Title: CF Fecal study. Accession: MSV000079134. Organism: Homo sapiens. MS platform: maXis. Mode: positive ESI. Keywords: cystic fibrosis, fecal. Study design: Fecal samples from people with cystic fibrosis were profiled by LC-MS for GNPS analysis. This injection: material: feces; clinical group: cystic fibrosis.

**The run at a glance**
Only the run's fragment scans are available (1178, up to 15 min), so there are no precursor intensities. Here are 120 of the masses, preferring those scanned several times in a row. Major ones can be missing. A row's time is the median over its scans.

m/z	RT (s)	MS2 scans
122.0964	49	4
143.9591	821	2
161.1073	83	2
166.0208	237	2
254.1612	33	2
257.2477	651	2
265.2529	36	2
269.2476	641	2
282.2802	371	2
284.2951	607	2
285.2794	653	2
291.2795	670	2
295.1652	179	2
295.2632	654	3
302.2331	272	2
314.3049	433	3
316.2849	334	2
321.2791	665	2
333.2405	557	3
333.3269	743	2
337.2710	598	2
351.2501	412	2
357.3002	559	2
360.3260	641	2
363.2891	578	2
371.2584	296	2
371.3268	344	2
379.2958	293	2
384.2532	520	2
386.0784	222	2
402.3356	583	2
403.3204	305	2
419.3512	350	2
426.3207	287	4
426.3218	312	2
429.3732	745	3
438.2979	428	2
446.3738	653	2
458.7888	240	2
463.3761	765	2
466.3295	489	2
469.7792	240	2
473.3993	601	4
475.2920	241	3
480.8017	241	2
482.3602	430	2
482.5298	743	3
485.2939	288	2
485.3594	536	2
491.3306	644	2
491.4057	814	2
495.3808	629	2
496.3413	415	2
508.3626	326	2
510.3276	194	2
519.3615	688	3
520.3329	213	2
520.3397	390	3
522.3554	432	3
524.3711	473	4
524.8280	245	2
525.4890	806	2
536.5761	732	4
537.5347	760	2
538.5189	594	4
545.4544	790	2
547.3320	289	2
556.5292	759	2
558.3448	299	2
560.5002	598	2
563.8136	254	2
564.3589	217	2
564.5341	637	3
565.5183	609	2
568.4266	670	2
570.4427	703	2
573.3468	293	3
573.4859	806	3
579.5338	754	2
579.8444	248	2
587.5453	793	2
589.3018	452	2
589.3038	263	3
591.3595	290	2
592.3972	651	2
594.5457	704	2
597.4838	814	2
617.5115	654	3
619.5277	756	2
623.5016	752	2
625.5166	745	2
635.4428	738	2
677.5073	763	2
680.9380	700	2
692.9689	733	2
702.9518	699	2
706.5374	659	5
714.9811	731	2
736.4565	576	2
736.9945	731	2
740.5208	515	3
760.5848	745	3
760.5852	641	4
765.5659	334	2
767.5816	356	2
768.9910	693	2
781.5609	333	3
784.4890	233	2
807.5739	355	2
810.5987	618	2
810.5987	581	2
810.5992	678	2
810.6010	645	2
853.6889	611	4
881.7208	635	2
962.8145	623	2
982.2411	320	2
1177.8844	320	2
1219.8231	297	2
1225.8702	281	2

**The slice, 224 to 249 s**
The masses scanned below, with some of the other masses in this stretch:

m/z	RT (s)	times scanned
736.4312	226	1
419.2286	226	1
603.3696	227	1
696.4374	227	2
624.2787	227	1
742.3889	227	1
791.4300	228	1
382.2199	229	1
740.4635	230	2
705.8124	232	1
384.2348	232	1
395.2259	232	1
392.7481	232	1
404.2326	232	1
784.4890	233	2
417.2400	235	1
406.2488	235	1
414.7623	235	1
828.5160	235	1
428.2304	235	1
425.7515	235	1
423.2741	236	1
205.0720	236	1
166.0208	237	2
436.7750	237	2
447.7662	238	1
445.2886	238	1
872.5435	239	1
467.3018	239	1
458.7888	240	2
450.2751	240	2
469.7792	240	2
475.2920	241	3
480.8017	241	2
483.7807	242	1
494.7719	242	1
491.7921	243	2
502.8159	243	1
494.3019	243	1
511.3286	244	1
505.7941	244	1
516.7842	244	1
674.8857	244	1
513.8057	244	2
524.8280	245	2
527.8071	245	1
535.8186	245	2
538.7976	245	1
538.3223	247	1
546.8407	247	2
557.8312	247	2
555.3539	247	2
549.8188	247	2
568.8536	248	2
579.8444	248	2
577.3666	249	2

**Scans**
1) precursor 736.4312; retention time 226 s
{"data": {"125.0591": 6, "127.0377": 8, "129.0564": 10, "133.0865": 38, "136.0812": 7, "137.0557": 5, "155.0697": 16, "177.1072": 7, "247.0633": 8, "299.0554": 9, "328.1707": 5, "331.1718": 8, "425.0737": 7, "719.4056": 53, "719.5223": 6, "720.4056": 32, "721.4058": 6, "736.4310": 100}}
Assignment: Neutral losses: NH3 to 719.4056. Low-mass fragments fit 133.0865 C6H13O3+.

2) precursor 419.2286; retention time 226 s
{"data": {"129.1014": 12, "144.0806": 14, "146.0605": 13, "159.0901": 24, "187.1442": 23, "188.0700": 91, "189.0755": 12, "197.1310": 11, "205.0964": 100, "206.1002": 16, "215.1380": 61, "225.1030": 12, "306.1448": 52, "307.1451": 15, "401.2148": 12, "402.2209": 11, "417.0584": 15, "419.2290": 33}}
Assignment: Ion C21H31N4O5+, likely [M+H]+ of C21H30N4O5; structure open. Estimated probability 0.97.
Candidates for C21H30N4O5 [M+H]+, with the chance of each: CCC(C)C(N)C(=O)NC(C(=O)NC(Cc1c[nH]c2ccccc12)C(=O)O)C(C)O (7%); CC(C)CC(N)C(=O)NC(C(=O)NC(Cc1c[nH]c2ccccc12)C(=O)O)C(C)O (4%); other (89%)
Fragment ions: 129.1014 C6H13N2O+; 144.0806 C10H10N+; 146.0605 C9H8NO+; 187.1442 C9H19N2O2+; 188.0700 C11H10NO2+; 205.0964 C11H13N2O2+; 215.1380 C10H19N2O3+; 225.1030 C14H13N2O+; 306.1448 C15H20N3O4+; 307.1451 C19H19N2O2+; 419.2290 precursor

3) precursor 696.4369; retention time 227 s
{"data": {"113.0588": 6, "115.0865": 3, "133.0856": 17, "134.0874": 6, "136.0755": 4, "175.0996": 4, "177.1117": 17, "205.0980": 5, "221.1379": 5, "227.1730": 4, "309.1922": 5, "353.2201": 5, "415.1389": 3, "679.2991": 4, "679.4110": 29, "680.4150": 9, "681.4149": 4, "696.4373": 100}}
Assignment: Tentatively HO-PEG15-OH, OCCOCCOCCOCCOCCOCCOCCOCCOCCOCCOCCOCCOCCOCCOCCO (C30H62O16, [M+NH4]+). Estimated probability 0.58. Likely class: Organooxygen compounds.
Candidates for C30H62O16 [M+NH4]+, with the chance of each: HO-PEG15-OH, OCCOCCOCCOCCOCCOCCOCCOCCOCCOCCOCCOCCOCCOCCOCCO (58%); CCOC(O)COCCOCCOCCOCCOCCOCCOCCOCCOCCOCCOCCOCCOCCO (3%); other (39%)
Fragment ions: 113.0588 C6H9O2+; 133.0856 C6H13O3+; 175.0996 C11H13NO+•; 177.1117 C8H17O4+; 221.1379 C10H21O5+; 309.1922 C14H29O7+; 353.2201 C19H31NO5+•; 679.4110 C30H63O16+ loss of NH3; 696.4373 precursor

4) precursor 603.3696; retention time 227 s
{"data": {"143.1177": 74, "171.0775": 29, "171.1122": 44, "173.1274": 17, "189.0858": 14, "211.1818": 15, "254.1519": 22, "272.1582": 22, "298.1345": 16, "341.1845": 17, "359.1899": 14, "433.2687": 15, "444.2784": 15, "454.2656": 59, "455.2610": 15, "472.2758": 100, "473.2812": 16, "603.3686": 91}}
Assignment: Ion C27H51N6O9+, likely [M+H]+ of C27H50N6O9; structure open. Estimated probability 0.86.
Fragment ions: 143.1177 C7H15N2O+; 171.1122 C8H15N2O2+; 272.1582 C10H20N6O3+•; 341.1845 C17H27NO6+•; 433.2687 C24H37N2O5+; 454.2656 C21H36N5O6+; 472.2758 C21H38N5O7+; 603.3686 precursor

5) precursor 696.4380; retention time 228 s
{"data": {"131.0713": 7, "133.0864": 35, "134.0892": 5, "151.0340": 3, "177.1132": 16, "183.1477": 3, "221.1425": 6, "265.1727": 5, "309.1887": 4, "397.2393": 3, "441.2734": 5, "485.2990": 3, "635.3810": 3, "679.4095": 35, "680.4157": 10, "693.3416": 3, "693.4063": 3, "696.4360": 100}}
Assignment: [M+NH4]+ of C30H62O16; a weak lead is HO-PEG15-OH, OCCOCCOCCOCCOCCOCCOCCOCCOCCOCCOCCOCCOCCOCCOCCO or something close to it. A better scan would help confirm this. Estimated probability 0.68.
Candidates for C30H62O16 [M+NH4]+, with the chance of each: HO-PEG15-OH, OCCOCCOCCOCCOCCOCCOCCOCCOCCOCCOCCOCCOCCOCCOCCO (28%); other (72%)
Fragment ions: 133.0864 C6H13O3+; 309.1887 C14H29O7+; 635.3810 C28H59O15+ loss of C2H7NO; 679.4095 C30H63O16+ loss of NH3; 696.4360 precursor

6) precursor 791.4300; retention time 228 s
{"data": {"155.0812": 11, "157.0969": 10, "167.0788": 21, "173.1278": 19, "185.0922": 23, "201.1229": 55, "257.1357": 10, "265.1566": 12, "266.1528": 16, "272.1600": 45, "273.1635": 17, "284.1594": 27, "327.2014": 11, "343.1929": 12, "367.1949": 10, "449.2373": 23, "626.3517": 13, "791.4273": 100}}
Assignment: [M+H]+ of C37H58N8O11; a weak lead is CC(NC(=O)C(NC(=O)C(N)C(C)O)C(C)C)C(=O)NC(C)C(=O)N1CCCC1C(=O)NC(CO)C(=O)NC(C(=O)NC(Cc1ccccc1)C(=O)O)C(C)C or something close to it. Estimated probability 0.51. Likely class: Polypeptides.
Candidates for C37H58N8O11 [M+H]+, with the chance of each: CC(NC(=O)C(NC(=O)C(N)C(C)O)C(C)C)C(=O)NC(C)C(=O)N1CCCC1C(=O)NC(CO)C(=O)NC(C(=O)NC(Cc1ccccc1)C(=O)O)C(C)C (41%); CC(C)CC(NC(=O)C(N)CO)C(=O)NC(C)C(=O)NC(C)C(=O)N1CCCC1C(=O)NC(CO)C(=O)NC(C(=O)NC(Cc1ccccc1)C(=O)O)C(C)C (in silico) (4%); other (55%)
Fragment ions: 155.0812 C7H11N2O2+; 157.0969 C7H13N2O2+; 173.1278 C8H17N2O2+; 185.0922 C8H13N2O3+; 201.1229 C9H17N2O3+; 265.1566 C17H19N3+•; 266.1528 C18H20NO+; 284.1594 C13H22N3O4+; 791.4273 precursor

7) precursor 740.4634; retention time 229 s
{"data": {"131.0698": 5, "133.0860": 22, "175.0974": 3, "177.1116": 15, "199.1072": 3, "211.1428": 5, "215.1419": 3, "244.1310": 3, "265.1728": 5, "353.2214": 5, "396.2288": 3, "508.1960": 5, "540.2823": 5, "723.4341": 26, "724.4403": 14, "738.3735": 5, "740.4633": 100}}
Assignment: Tentatively HO-PEG16-OH, OCCOCCOCCOCCOCCOCCOCCOCCOCCOCCOCCOCCOCCOCCOCCOCCO (C32H66O17, [M+NH4]+). Estimated probability 0.51.
Candidates for C32H66O17 [M+NH4]+, with the chance of each: HO-PEG16-OH, OCCOCCOCCOCCOCCOCCOCCOCCOCCOCCOCCOCCOCCOCCOCCOCCO (51%); other (49%)
Fragment ions: 131.0698 C6H11O3+; 133.0860 C6H13O3+; 175.0974 C8H15O4+; 177.1116 C8H17O4+; 215.1419 C15H19O+; 353.2214 C19H31NO5+•; 396.2288 C25H32O4+•; 723.4341 C32H67O17+ loss of NH3; 740.4633 precursor

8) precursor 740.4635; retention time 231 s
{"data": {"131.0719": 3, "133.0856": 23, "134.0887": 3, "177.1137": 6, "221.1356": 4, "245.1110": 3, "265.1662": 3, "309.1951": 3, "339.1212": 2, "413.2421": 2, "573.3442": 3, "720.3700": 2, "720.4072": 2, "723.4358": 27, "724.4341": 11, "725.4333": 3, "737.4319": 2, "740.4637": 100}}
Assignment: Composition C32H70NO17+; not identified further. Estimated probability 0.99. Likely class: Organooxygen compounds.
Fragment ions: 133.0856 C6H13O3+; 177.1137 C11H15NO+•; 265.1662 C15H23NO3+•; 339.1212 C20H19O5+; 723.4358 C32H67O17+ loss of NH3; 724.4341 C31H66NO17+ loss of CH4; 740.4637 precursor

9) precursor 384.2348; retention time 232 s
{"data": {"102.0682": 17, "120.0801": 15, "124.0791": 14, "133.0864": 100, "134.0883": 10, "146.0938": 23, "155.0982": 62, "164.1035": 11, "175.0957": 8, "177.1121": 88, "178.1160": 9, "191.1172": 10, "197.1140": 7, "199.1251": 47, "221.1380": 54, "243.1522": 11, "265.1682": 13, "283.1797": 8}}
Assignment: Low-mass fragments fit 133.0864 C6H13O3+, 120.0801 C8H10N+.

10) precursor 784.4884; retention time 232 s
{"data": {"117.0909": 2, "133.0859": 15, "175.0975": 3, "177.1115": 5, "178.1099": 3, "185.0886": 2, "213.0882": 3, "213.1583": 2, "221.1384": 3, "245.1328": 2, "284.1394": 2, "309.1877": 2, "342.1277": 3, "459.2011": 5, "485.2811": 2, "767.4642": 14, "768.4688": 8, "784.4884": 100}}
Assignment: Ion C34H74NO18+, likely [M+NH4]+ of C34H70O18; structure open. Estimated probability 0.88.
Fragment ions: 117.0909 C6H13O2+; 133.0859 C6H13O3+; 175.0975 C8H15O4+; 177.1115 C8H17O4+; 221.1384 C10H21O5+; 245.1328 C19H17+; 284.1394 C18H20O3+•; 767.4642 C34H71O18+ loss of NH3; 784.4884 precursor

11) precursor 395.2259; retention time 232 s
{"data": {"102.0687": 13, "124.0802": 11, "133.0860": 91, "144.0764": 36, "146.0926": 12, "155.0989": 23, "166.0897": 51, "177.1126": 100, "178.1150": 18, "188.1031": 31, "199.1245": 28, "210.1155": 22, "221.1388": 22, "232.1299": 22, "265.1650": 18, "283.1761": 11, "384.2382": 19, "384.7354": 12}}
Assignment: Low-mass fragments fit 144.0764 C5H10N3O2+.

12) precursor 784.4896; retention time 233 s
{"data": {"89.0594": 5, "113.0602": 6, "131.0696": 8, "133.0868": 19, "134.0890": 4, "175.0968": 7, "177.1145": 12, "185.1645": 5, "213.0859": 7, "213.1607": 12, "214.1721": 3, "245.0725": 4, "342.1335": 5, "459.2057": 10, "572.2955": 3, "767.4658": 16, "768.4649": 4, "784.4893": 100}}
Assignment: Tentative composition C34H74NO18+. Estimated probability 0.73.
Fragment ions: 89.0594 C4H9O2+; 113.0602 C6H9O2+; 131.0696 C6H11O3+; 133.0868 C6H13O3+; 175.0968 C8H15O4+; 177.1145 C11H15NO+•; 214.1721 C16H22+•; 342.1335 C19H20NO5+; 767.4658 C34H71O18+ loss of NH3; 784.4893 precursor

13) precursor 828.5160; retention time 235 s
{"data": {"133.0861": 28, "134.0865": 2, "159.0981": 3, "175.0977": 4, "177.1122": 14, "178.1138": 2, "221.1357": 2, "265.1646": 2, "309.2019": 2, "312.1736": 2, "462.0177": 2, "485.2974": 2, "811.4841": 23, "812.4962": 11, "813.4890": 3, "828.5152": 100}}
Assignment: Tentatively OCCOCCOCCOCCOCCOCCOCCOCCOCCOCCOCCOCCOCCOCCOCCOCCOCCOCCO (C36H74O19, [M+NH4]+). A better scan would help confirm this. Estimated probability 0.68.
Candidates for C36H74O19 [M+NH4]+, with the chance of each: OCCOCCOCCOCCOCCOCCOCCOCCOCCOCCOCCOCCOCCOCCOCCOCCOCCOCCO (68%); other (32%)
Fragment ions: 133.0861 C6H13O3+; 177.1122 C8H17O4+; 265.1646 C12H25O6+; 312.1736 C23H22N+; 811.4841 C36H75O19+ loss of NH3; 828.5152 precursor

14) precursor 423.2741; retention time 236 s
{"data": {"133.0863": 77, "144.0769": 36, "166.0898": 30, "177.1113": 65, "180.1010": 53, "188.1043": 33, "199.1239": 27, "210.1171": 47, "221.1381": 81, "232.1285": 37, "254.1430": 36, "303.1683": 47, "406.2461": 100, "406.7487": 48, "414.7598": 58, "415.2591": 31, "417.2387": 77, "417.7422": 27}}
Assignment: Neutral losses: NH3 to 406.2461. Low-mass fragments fit 133.0863 C6H13O3+.

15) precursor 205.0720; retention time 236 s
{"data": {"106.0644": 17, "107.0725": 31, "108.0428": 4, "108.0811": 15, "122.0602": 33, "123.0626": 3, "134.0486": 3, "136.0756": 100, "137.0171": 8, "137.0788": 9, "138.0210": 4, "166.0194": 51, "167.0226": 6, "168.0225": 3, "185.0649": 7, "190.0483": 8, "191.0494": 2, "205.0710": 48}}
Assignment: Low-mass fragments fit 122.0602 C7H8NO+, 108.0811 C7H10N+, 106.0644 C7H8N+.

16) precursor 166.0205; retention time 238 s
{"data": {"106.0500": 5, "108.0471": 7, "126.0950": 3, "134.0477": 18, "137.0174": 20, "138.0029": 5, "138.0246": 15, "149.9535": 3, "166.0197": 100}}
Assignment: Neutral losses: CO to 138.0246.

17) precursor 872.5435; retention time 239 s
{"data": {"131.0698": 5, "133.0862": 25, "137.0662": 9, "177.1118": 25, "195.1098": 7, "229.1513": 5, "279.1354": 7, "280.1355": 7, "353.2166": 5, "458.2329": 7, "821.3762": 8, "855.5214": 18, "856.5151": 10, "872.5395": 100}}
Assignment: Tentative composition C38H82NO20+. Estimated probability 0.79.
Fragment ions: 131.0698 C6H11O3+; 133.0862 C6H13O3+; 177.1118 C8H17O4+; 353.2166 C16H33O8+; 458.2329 C29H32NO4+; 856.5151 C37H78NO20+ loss of CH4; 872.5395 precursor

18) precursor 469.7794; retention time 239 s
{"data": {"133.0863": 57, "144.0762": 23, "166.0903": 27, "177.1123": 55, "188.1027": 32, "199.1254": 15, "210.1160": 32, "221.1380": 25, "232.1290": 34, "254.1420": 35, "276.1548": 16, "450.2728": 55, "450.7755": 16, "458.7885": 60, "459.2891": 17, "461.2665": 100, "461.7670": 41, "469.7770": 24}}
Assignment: Low-mass fragments fit 144.0762 C5H10N3O2+, 133.0863 C6H13O3+.

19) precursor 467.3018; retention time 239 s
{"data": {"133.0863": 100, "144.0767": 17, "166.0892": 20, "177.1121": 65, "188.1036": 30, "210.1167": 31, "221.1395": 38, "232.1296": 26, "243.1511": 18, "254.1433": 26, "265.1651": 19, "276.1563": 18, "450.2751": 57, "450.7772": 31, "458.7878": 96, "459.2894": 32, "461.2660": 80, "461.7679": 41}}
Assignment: Neutral losses: NH3 to 450.2751. Low-mass fragments fit 133.0863 C6H13O3+.

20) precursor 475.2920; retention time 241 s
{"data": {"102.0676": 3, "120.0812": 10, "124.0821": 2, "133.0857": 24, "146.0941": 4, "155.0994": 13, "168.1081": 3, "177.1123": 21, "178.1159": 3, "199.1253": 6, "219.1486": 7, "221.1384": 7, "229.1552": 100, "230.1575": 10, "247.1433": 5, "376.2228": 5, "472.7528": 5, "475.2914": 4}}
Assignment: Ion C25H39N4O5+, likely [M+H]+ of C25H38N4O5; structure open. Estimated probability 0.96.
Candidates for C25H38N4O5 [M+H]+, with the chance of each: CCC(C)C(NC(=O)C1CCCN1C(=O)C(Cc1ccccc1)NC(=O)C(N)C(C)C)C(=O)O (in silico) (8%); CC(C)CC(NC(=O)C1CCCN1C(=O)C(Cc1ccccc1)NC(=O)C(N)C(C)C)C(=O)O (in silico) (4%); other (88%)
Fragment ions: 120.0812 C8H10N+; 219.1486 C13H19N2O+; 229.1552 C11H21N2O3+; 247.1433 C14H19N2O2+; 376.2228 C20H30N3O4+ loss of C5H9NO; 475.2914 precursor

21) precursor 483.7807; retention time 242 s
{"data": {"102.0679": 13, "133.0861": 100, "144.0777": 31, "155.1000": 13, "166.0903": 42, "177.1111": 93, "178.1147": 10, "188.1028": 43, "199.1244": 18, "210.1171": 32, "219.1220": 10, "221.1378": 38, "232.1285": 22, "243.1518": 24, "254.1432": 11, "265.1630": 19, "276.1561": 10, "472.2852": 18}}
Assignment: Low-mass fragments fit 133.0861 C6H13O3+.

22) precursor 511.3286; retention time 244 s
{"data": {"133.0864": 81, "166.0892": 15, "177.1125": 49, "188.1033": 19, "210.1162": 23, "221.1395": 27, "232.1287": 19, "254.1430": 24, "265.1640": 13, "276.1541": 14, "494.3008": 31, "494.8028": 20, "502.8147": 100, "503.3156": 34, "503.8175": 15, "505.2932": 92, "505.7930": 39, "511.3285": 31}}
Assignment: Neutral losses: NH3 to 494.3008. Low-mass fragments fit 133.0864 C6H13O3+.

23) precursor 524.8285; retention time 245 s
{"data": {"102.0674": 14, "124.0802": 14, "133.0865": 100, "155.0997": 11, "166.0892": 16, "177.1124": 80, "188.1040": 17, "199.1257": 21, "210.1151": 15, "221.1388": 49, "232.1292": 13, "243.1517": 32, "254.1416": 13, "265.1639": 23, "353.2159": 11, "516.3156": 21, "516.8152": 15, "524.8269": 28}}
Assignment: Low-mass fragments fit 133.0865 C6H13O3+.

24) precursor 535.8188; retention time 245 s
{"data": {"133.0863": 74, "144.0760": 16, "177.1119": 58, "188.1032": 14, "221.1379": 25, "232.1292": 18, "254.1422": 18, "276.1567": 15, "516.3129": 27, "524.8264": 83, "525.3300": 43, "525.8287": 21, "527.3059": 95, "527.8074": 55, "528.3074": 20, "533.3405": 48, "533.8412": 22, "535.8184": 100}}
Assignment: Low-mass fragments fit 144.0760 C5H10N3O2+, 133.0863 C6H13O3+.

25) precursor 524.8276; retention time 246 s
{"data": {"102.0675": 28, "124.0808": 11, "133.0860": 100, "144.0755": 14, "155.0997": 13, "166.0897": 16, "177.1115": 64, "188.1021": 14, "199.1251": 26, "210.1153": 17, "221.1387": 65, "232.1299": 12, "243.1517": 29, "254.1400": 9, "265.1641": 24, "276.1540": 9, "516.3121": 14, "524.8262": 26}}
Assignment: Low-mass fragments fit 133.0860 C6H13O3+.

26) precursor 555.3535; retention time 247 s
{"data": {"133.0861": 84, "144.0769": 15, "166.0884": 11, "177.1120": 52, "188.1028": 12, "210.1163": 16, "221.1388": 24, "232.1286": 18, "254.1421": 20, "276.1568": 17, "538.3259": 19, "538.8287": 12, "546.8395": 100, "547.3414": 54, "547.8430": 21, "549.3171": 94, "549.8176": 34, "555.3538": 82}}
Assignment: Neutral losses: NH3 to 538.3259. Low-mass fragments fit 133.0861 C6H13O3+.

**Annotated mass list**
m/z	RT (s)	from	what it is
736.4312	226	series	likely a PEG-type polymer or detergent, in a series 44.026 Da apart in neutral mass
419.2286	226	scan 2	probably C21H30N4O5 [M+H]+
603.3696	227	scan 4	probably C27H50N6O9 [M+H]+
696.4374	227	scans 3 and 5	tentatively HO-PEG15-OH, C30H62O16 [M+NH4]+, usually a lab contaminant
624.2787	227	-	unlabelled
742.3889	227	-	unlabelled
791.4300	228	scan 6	tentatively CC(NC(=O)C(NC(=O)C(N)C(C)O)C(C)C)C(=O)NC(C)C(=O)N1CCCC1C(=O)NC(CO)C(=O)NC(C(=O)NC(Cc1ccccc1)C(=O)O)C(C)C or an isomer, C37H58N8O11 [M+H]+
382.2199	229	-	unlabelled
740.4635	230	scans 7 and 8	tentatively HO-PEG16-OH, C32H66O17 [M+NH4]+, usually a lab contaminant
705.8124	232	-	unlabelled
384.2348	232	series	likely a PEG-type polymer or detergent, in a series 44.026 Da apart in neutral mass
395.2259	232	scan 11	unlabelled
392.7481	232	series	likely a PEG-type polymer or detergent, in a series 44.026 Da apart in neutral mass
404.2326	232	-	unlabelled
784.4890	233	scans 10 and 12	probably C34H70O18 [M+NH4]+, in a PEG-type series, so probably a contaminant
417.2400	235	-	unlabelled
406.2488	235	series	likely a PEG-type polymer or detergent, in a series 44.026 Da apart in neutral mass
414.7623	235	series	likely a PEG-type polymer or detergent, in a series 44.026 Da apart in neutral mass
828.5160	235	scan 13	tentatively OCCOCCOCCOCCOCCOCCOCCOCCOCCOCCOCCOCCOCCOCCOCCOCCOCCOCCO, C36H74O19 [M+NH4]+, usually a lab contaminant
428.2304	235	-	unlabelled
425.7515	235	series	likely a PEG-type polymer or detergent, in a series 44.026 Da apart in neutral mass
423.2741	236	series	likely a PEG-type polymer or detergent, in a series 44.026 Da apart in neutral mass
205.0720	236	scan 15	unlabelled
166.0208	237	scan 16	unlabelled
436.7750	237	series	likely a PEG-type polymer or detergent, in a series 44.026 Da apart in neutral mass
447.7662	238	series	likely a PEG-type polymer or detergent, in a series 44.026 Da apart in neutral mass
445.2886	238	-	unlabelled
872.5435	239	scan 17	tentatively C38H82NO20+, in a PEG-type series, so probably a contaminant
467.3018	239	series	likely a PEG-type polymer or detergent, in a series 44.026 Da apart in neutral mass
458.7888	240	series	likely a PEG-type polymer or detergent, in a series 44.026 Da apart in neutral mass
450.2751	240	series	likely a PEG-type polymer or detergent, in a series 44.026 Da apart in neutral mass
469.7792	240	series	likely a PEG-type polymer or detergent, in a series 44.026 Da apart in neutral mass
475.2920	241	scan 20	probably C25H38N4O5 [M+H]+
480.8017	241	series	likely a PEG-type polymer or detergent, in a series 44.026 Da apart in neutral mass
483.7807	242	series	likely a PEG-type polymer or detergent, in a series 44.026 Da apart in neutral mass
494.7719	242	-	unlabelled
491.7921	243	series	likely a PEG-type polymer or detergent, in a series 44.026 Da apart in neutral mass
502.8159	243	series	likely a PEG-type polymer or detergent, in a series 44.026 Da apart in neutral mass
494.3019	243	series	likely a PEG-type polymer or detergent, in a series 44.026 Da apart in neutral mass
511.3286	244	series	likely a PEG-type polymer or detergent, in a series 44.026 Da apart in neutral mass
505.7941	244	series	likely a PEG-type polymer or detergent, in a series 44.026 Da apart in neutral mass
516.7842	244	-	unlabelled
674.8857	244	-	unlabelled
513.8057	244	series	likely a PEG-type polymer or detergent, in a series 44.026 Da apart in neutral mass
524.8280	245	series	likely a PEG-type polymer or detergent, in a series 44.026 Da apart in neutral mass
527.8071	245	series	likely a PEG-type polymer or detergent, in a series 44.026 Da apart in neutral mass
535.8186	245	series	likely a PEG-type polymer or detergent, in a series 44.026 Da apart in neutral mass
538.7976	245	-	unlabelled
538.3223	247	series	likely a PEG-type polymer or detergent, in a series 44.026 Da apart in neutral mass
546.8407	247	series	likely a PEG-type polymer or detergent, in a series 44.026 Da apart in neutral mass
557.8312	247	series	likely a PEG-type polymer or detergent, in a series 44.026 Da apart in neutral mass
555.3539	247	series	likely a PEG-type polymer or detergent, in a series 44.026 Da apart in neutral mass
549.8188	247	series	likely a PEG-type polymer or detergent, in a series 44.026 Da apart in neutral mass
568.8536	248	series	likely a PEG-type polymer or detergent, in a series 44.026 Da apart in neutral mass
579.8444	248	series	likely a PEG-type polymer or detergent, in a series 44.026 Da apart in neutral mass
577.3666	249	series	likely a PEG-type polymer or detergent, in a series 44.026 Da apart in neutral mass